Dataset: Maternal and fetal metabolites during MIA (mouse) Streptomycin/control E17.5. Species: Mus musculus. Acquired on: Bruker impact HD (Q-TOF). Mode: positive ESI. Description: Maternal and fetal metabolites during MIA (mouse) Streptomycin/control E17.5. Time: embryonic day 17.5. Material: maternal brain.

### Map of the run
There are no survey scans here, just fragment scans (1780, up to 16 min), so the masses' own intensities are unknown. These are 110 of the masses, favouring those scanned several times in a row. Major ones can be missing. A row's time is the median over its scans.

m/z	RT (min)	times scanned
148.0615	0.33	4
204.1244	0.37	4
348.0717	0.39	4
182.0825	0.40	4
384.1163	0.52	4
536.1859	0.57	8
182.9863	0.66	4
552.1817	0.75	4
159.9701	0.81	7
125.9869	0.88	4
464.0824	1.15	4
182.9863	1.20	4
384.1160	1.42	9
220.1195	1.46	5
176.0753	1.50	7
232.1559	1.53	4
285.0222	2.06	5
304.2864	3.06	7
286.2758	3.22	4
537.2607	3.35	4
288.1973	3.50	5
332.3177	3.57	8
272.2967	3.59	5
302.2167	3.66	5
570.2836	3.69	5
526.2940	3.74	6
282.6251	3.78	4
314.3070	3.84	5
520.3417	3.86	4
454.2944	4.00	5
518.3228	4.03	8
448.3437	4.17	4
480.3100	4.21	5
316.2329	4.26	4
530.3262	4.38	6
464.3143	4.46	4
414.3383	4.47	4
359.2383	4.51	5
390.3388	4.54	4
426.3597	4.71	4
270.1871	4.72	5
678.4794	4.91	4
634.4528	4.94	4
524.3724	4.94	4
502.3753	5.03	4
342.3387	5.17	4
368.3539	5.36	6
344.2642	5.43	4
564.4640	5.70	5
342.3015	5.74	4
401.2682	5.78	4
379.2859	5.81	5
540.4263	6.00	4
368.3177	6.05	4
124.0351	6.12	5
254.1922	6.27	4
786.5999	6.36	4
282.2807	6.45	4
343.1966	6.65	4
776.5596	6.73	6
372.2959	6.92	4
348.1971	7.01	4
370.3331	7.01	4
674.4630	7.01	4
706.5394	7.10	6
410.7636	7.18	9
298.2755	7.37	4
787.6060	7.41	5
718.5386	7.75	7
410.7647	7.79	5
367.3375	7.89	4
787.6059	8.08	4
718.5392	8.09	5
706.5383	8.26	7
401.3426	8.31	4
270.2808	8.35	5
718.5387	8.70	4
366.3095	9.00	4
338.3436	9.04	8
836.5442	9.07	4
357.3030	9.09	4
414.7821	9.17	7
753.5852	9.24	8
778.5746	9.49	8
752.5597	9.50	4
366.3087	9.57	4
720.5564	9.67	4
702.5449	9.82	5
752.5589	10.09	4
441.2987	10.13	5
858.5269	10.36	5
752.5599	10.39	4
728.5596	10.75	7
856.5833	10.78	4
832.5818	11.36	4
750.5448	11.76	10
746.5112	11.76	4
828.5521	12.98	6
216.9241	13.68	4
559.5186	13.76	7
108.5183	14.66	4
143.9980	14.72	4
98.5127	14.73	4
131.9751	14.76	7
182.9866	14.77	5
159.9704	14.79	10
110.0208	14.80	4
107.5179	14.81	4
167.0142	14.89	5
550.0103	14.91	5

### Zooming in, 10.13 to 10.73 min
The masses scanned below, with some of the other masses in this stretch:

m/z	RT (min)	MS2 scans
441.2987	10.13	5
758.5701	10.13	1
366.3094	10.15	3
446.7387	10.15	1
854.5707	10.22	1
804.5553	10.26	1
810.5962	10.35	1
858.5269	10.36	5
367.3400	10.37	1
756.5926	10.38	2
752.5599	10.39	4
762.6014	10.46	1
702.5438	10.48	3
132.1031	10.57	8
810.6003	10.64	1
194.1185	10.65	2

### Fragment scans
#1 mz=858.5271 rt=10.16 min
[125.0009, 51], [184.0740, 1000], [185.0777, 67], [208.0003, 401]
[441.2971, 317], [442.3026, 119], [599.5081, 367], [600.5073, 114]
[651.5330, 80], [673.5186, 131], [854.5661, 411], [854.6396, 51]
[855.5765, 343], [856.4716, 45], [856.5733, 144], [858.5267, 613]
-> A weak lead: PS 42:9, C48H76NO10P, [M+H]+.
Peak formulas, by exact mass:
- 125.0009 = C2H6O4P+
- 184.0740 = C5H15NO4P+
- 208.0003 = C5H7NO6P+
- 441.2971 = C21H46O7P+
- 651.5330 = C43H71O4+
- 858.5267 = C48H77NO10P+ precursor

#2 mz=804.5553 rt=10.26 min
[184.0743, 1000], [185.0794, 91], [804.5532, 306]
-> PC 38:7, C46H78NO8P, [M+H]+; phosphatidylcholine by its class-specific fragments.
Peak formulas, by exact mass:
- 184.0743 = C5H15NO4P+
- 804.5532 = C46H79NO8P+ precursor

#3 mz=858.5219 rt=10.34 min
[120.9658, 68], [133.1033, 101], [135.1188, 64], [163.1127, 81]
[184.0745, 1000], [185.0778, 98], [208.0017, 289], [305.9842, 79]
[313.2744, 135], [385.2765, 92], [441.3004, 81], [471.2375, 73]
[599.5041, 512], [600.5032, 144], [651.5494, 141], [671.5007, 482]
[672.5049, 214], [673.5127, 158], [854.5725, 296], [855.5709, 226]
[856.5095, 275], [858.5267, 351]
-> Best ion formula, uncertain: C46H78NNaO10P+. This scan alone may not settle the call.
Peak formulas, by exact mass:
- 163.1127 = C11H15O+
- 313.2744 = C19H37O3+
- 858.5267 = C46H78NNaO10P+ precursor

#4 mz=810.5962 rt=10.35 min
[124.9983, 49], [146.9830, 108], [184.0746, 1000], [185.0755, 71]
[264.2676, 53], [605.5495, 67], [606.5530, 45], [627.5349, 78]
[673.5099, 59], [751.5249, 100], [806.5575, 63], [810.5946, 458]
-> Composition C44H86NNaO8P+; not identified further. Class: Glycerophospholipids.
Peak formulas, by exact mass:
- 146.9830 = C2H5NaO4P+
- 264.2676 = C16H35NNa+
- 751.5249 = C41H77NaO8P+ loss of C3H9N
- 810.5946 = C44H86NNaO8P+ precursor

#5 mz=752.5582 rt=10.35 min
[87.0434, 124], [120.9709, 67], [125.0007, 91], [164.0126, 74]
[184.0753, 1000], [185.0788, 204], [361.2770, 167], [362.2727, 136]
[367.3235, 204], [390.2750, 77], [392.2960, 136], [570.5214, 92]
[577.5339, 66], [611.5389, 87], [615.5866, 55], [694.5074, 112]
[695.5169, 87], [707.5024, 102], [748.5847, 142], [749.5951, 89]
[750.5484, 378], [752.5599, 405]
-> Best ion formula, uncertain: C43H79NO7P+. Class: Glycerophospholipids.
Peak formulas, by exact mass:
- 87.0434 = C4H7O2+
- 125.0007 = C2H6O4P+
- 184.0753 = C12H10NO+
- 361.2770 = C26H35N+•
- 392.2960 = C27H38NO+
- 611.5389 = C41H71O3+
- 707.5024 = C41H72O7P+ loss of C2H7N
- 752.5599 = C43H79NO7P+ precursor

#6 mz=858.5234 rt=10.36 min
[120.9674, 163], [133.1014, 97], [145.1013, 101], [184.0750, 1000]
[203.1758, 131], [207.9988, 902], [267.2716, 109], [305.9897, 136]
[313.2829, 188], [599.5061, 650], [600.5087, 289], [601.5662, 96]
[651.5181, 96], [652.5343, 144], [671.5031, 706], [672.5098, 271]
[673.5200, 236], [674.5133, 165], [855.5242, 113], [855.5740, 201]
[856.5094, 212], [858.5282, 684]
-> Best ion formula, uncertain: C46H78NNaO10P+. Class: Glycerophospholipids. This scan alone may not settle the call.
Peak formulas, by exact mass:
- 133.1014 = C10H13+
- 145.1013 = C11H13+
- 207.9988 = C3H8NNaO6P+
- 599.5061 = C39H67O4+
- 858.5282 = C46H78NNaO10P+ precursor

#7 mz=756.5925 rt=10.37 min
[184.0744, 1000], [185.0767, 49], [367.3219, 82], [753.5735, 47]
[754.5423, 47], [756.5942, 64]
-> Best ion formula, uncertain: C43H83NO7P+. Class: Glycerophospholipids.
Peak formulas, by exact mass:
- 184.0744 = C5H15NO4P+
- 367.3219 = C23H43O3+
- 756.5942 = C43H83NO7P+ precursor

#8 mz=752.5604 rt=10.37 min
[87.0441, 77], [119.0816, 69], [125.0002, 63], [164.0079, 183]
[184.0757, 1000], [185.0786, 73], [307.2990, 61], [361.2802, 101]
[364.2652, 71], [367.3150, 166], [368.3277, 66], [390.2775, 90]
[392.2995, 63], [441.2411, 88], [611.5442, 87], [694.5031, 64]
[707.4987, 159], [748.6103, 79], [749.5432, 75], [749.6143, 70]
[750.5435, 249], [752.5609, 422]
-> Best ion formula, uncertain: C43H79NO7P+. Class: Glycerophospholipids.
Peak formulas, by exact mass:
- 87.0441 = C4H7O2+
- 125.0002 = C2H6O4P+
- 184.0757 = C12H10NO+
- 307.2990 = C21H39O+
- 364.2652 = C25H34NO+
- 390.2775 = C20H41NO4P+
- 441.2411 = C23H38O6P+
- 611.5442 = C41H71O3+
- 752.5609 = C43H79NO7P+ precursor

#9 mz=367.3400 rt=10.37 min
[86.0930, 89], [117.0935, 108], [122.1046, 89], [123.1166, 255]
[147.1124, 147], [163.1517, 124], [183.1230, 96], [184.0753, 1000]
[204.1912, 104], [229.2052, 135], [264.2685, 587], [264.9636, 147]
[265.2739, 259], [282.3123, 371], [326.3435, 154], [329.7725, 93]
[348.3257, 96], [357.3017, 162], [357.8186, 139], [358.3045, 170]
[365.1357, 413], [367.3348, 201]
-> Small ions: 147.1124 C6H15N2O2+, 123.1166 C9H15+. No confident formula. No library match.

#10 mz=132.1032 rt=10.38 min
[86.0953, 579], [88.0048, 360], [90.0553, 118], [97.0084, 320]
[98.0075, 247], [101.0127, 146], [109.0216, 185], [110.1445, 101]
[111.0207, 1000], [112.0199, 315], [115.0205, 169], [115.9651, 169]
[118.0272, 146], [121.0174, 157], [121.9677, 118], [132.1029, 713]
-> Neutral losses: C3H6 to 90.0553. Small ions: 90.0553 C3H8NO2+. No confident formula. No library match.

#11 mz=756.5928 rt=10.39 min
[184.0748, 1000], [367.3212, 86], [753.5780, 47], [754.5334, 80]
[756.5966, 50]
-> Best ion formula, uncertain: C43H83NO7P+.

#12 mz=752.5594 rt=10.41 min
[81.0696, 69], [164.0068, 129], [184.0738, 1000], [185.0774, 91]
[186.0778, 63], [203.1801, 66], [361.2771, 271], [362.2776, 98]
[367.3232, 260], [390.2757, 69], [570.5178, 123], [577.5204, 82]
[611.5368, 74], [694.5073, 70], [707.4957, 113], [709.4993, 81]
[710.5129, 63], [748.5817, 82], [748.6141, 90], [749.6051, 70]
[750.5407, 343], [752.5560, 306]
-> Best ion formula, uncertain: C43H79NO7P+. Class: Glycerophospholipids.
Peak formulas, by exact mass:
- 81.0696 = C6H9+
- 184.0738 = C5H15NO4P+
- 203.1801 = C15H23+
- 361.2771 = C26H35N+•
- 367.3232 = C23H43O3+
- 390.2757 = C20H41NO4P+
- 577.5204 = C37H69O4+
- 710.5129 = C40H73NO7P+ loss of C3H6
- 752.5560 = C43H79NO7P+ precursor

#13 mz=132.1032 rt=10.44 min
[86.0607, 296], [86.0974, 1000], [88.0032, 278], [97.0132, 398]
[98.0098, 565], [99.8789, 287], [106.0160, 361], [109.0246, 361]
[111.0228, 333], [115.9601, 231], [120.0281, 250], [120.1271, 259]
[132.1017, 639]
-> Neutral losses: CH2O2 to 86.0974, C2H6O to 86.0607. Small ions: 86.0974 C5H12N+, 86.0607 C4H8NO+. Possible markers: 86.0974 (leucine or isoleucine immonium). No confident formula. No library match.

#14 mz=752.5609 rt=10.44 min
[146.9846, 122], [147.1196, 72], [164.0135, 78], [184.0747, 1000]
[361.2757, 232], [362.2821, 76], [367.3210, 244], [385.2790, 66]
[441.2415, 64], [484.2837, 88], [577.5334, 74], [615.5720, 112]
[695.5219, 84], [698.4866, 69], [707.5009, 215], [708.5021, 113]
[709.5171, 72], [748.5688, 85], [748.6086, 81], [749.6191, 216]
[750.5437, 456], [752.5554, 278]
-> Likely formula C43H78NO7P ([M+H]+, ion C43H79NO7P+). Class: Glycerophospholipids.
Peak formulas, by exact mass:
- 146.9846 = C4H4O4P+
- 184.0747 = C5H15NO4P+
- 361.2757 = C23H37O3+
- 362.2821 = C19H41NO3P+
- 367.3210 = C23H43O3+
- 441.2415 = C23H38O6P+
- 484.2837 = C25H43NO6P+
- 615.5720 = C41H75O3+
- 707.5009 = C41H72O7P+ loss of C2H7N
- 709.5171 = C41H74O7P+ loss of C2H5N
- 752.5554 = C43H79NO7P+ precursor

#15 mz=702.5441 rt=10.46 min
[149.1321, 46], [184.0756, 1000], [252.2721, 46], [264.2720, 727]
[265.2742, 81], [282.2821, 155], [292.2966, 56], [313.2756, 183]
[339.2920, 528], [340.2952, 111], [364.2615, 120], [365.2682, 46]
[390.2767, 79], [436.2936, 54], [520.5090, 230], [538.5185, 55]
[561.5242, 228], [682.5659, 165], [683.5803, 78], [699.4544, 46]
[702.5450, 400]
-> Best ion formula, uncertain: C39H77NO7P+. Class: Glycerophospholipids.
Peak formulas, by exact mass:
- 149.1321 = C11H17+
- 184.0756 = C12H10NO+
- 313.2756 = C19H37O3+
- 339.2920 = C21H39O3+
- 364.2615 = C18H39NO4P+
- 365.2682 = C22H37O4+
- 390.2767 = C20H41NO4P+
- 520.5090 = C34H66NO2+
- 538.5185 = C34H68NO3+
- 561.5242 = C37H69O3+
- 702.5450 = C39H77NO7P+ precursor

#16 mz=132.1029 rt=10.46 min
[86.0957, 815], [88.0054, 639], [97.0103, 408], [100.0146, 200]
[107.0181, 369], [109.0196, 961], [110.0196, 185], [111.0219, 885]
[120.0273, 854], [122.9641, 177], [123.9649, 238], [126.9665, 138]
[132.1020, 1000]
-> Composition C6H14NO2+; not identified further. Much of the strong signal is not assigned to this ion.

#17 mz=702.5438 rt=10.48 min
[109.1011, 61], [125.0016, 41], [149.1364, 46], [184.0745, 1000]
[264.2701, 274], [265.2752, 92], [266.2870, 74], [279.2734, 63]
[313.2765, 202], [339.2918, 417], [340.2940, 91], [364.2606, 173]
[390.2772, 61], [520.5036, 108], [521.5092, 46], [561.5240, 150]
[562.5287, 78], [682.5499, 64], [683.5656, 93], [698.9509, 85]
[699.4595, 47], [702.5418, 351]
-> Best ion formula, uncertain: C39H77NO7P+. Class: Glycerophospholipids.
Peak formulas, by exact mass:
- 109.1011 = C8H13+
- 184.0745 = C5H15NO4P+
- 264.2701 = C18H34N+
- 313.2765 = C22H35N+•
- 339.2918 = C21H39O3+
- 364.2606 = C18H39NO4P+
- 390.2772 = C20H41NO4P+
- 561.5240 = C37H69O3+
- 702.5418 = C39H77NO7P+ precursor

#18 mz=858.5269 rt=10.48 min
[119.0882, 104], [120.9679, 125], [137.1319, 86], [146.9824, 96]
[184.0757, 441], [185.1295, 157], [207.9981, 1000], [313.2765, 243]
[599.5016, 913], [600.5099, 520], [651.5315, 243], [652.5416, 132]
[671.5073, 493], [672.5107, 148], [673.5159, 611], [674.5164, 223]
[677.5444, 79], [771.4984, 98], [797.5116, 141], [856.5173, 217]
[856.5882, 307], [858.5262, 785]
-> Likely the lipid PS 40:6 (C46H78NO10P, [M+Na]+).
Peak formulas, by exact mass:
- 120.9679 = C2H2O4P+
- 137.1319 = C10H17+
- 146.9824 = C2H5NaO4P+
- 184.0757 = C12H10NO+
- 207.9981 = C3H8NNaO6P+
- 313.2765 = C22H35N+•
- 797.5116 = C45H75NaO8P+ loss of CH3NO2
- 858.5262 = C46H78NNaO10P+ precursor

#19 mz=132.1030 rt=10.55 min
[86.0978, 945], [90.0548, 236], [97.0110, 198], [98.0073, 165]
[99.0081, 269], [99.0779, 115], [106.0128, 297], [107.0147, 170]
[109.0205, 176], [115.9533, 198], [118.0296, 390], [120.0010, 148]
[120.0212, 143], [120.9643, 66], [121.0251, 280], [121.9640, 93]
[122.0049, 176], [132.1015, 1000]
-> Neutral losses: CH2O2 to 86.0978. Small ions: 90.0548 C3H8NO2+. No confident formula. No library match.

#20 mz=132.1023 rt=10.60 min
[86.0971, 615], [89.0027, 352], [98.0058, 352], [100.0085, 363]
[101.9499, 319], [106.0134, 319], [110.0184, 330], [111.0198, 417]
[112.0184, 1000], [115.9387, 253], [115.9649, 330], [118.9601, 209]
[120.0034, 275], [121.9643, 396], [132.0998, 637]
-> Likely formula C6H13NO2 ([M+H]+, ion C6H14NO2+). Much of the strong signal is not assigned to this ion.

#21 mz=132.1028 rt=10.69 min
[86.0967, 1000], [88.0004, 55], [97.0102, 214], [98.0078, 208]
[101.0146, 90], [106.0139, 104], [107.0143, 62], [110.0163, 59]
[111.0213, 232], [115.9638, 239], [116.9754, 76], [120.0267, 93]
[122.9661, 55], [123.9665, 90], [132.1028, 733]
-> Likely formula C6H13NO2 ([M+H]+, ion C6H14NO2+). This scan alone may not settle the call.
Structure candidates for C6H13NO2 [M+H]+, most likely first:
- 24% Leucine, CC(C)CC(N)C(=O)O
- 10% Isoleucine, CCC(C)C(N)C(=O)O
- 66% something else
Peak formulas, by exact mass:
- 86.0967 = C5H12N+ loss of CH2O2
- 132.1028 = C6H14NO2+ precursor

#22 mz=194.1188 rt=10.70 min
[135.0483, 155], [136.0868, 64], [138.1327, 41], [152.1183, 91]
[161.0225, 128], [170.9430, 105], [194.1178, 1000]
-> Best ion formula, uncertain: C11H16NO2+. This scan alone may not settle the call.

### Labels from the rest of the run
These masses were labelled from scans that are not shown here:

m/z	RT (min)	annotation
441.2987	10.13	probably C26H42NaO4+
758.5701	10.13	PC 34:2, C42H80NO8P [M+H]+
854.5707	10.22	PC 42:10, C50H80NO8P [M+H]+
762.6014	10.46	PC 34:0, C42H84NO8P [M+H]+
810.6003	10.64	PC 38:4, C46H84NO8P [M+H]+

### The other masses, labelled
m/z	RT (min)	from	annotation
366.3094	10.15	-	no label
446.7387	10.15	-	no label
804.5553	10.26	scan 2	PC 38:7, C46H78NO8P [M+H]+
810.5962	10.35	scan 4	C44H86NNaO8P+
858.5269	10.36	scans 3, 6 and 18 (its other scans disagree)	likely PS 40:6, C46H78NO10P [M+Na]+
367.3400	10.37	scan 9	no label
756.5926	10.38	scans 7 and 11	tentatively C43H83NO7P+
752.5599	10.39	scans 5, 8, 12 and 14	probably C43H78NO7P [M+H]+
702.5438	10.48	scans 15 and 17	tentatively C39H77NO7P+
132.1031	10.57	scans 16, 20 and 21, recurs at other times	probably C6H13NO2 [M+H]+ (the spectrum may be mixed) (perhaps background, or a peak's tail)
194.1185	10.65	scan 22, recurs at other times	tentatively C11H16NO2+ (perhaps background, or a peak's tail)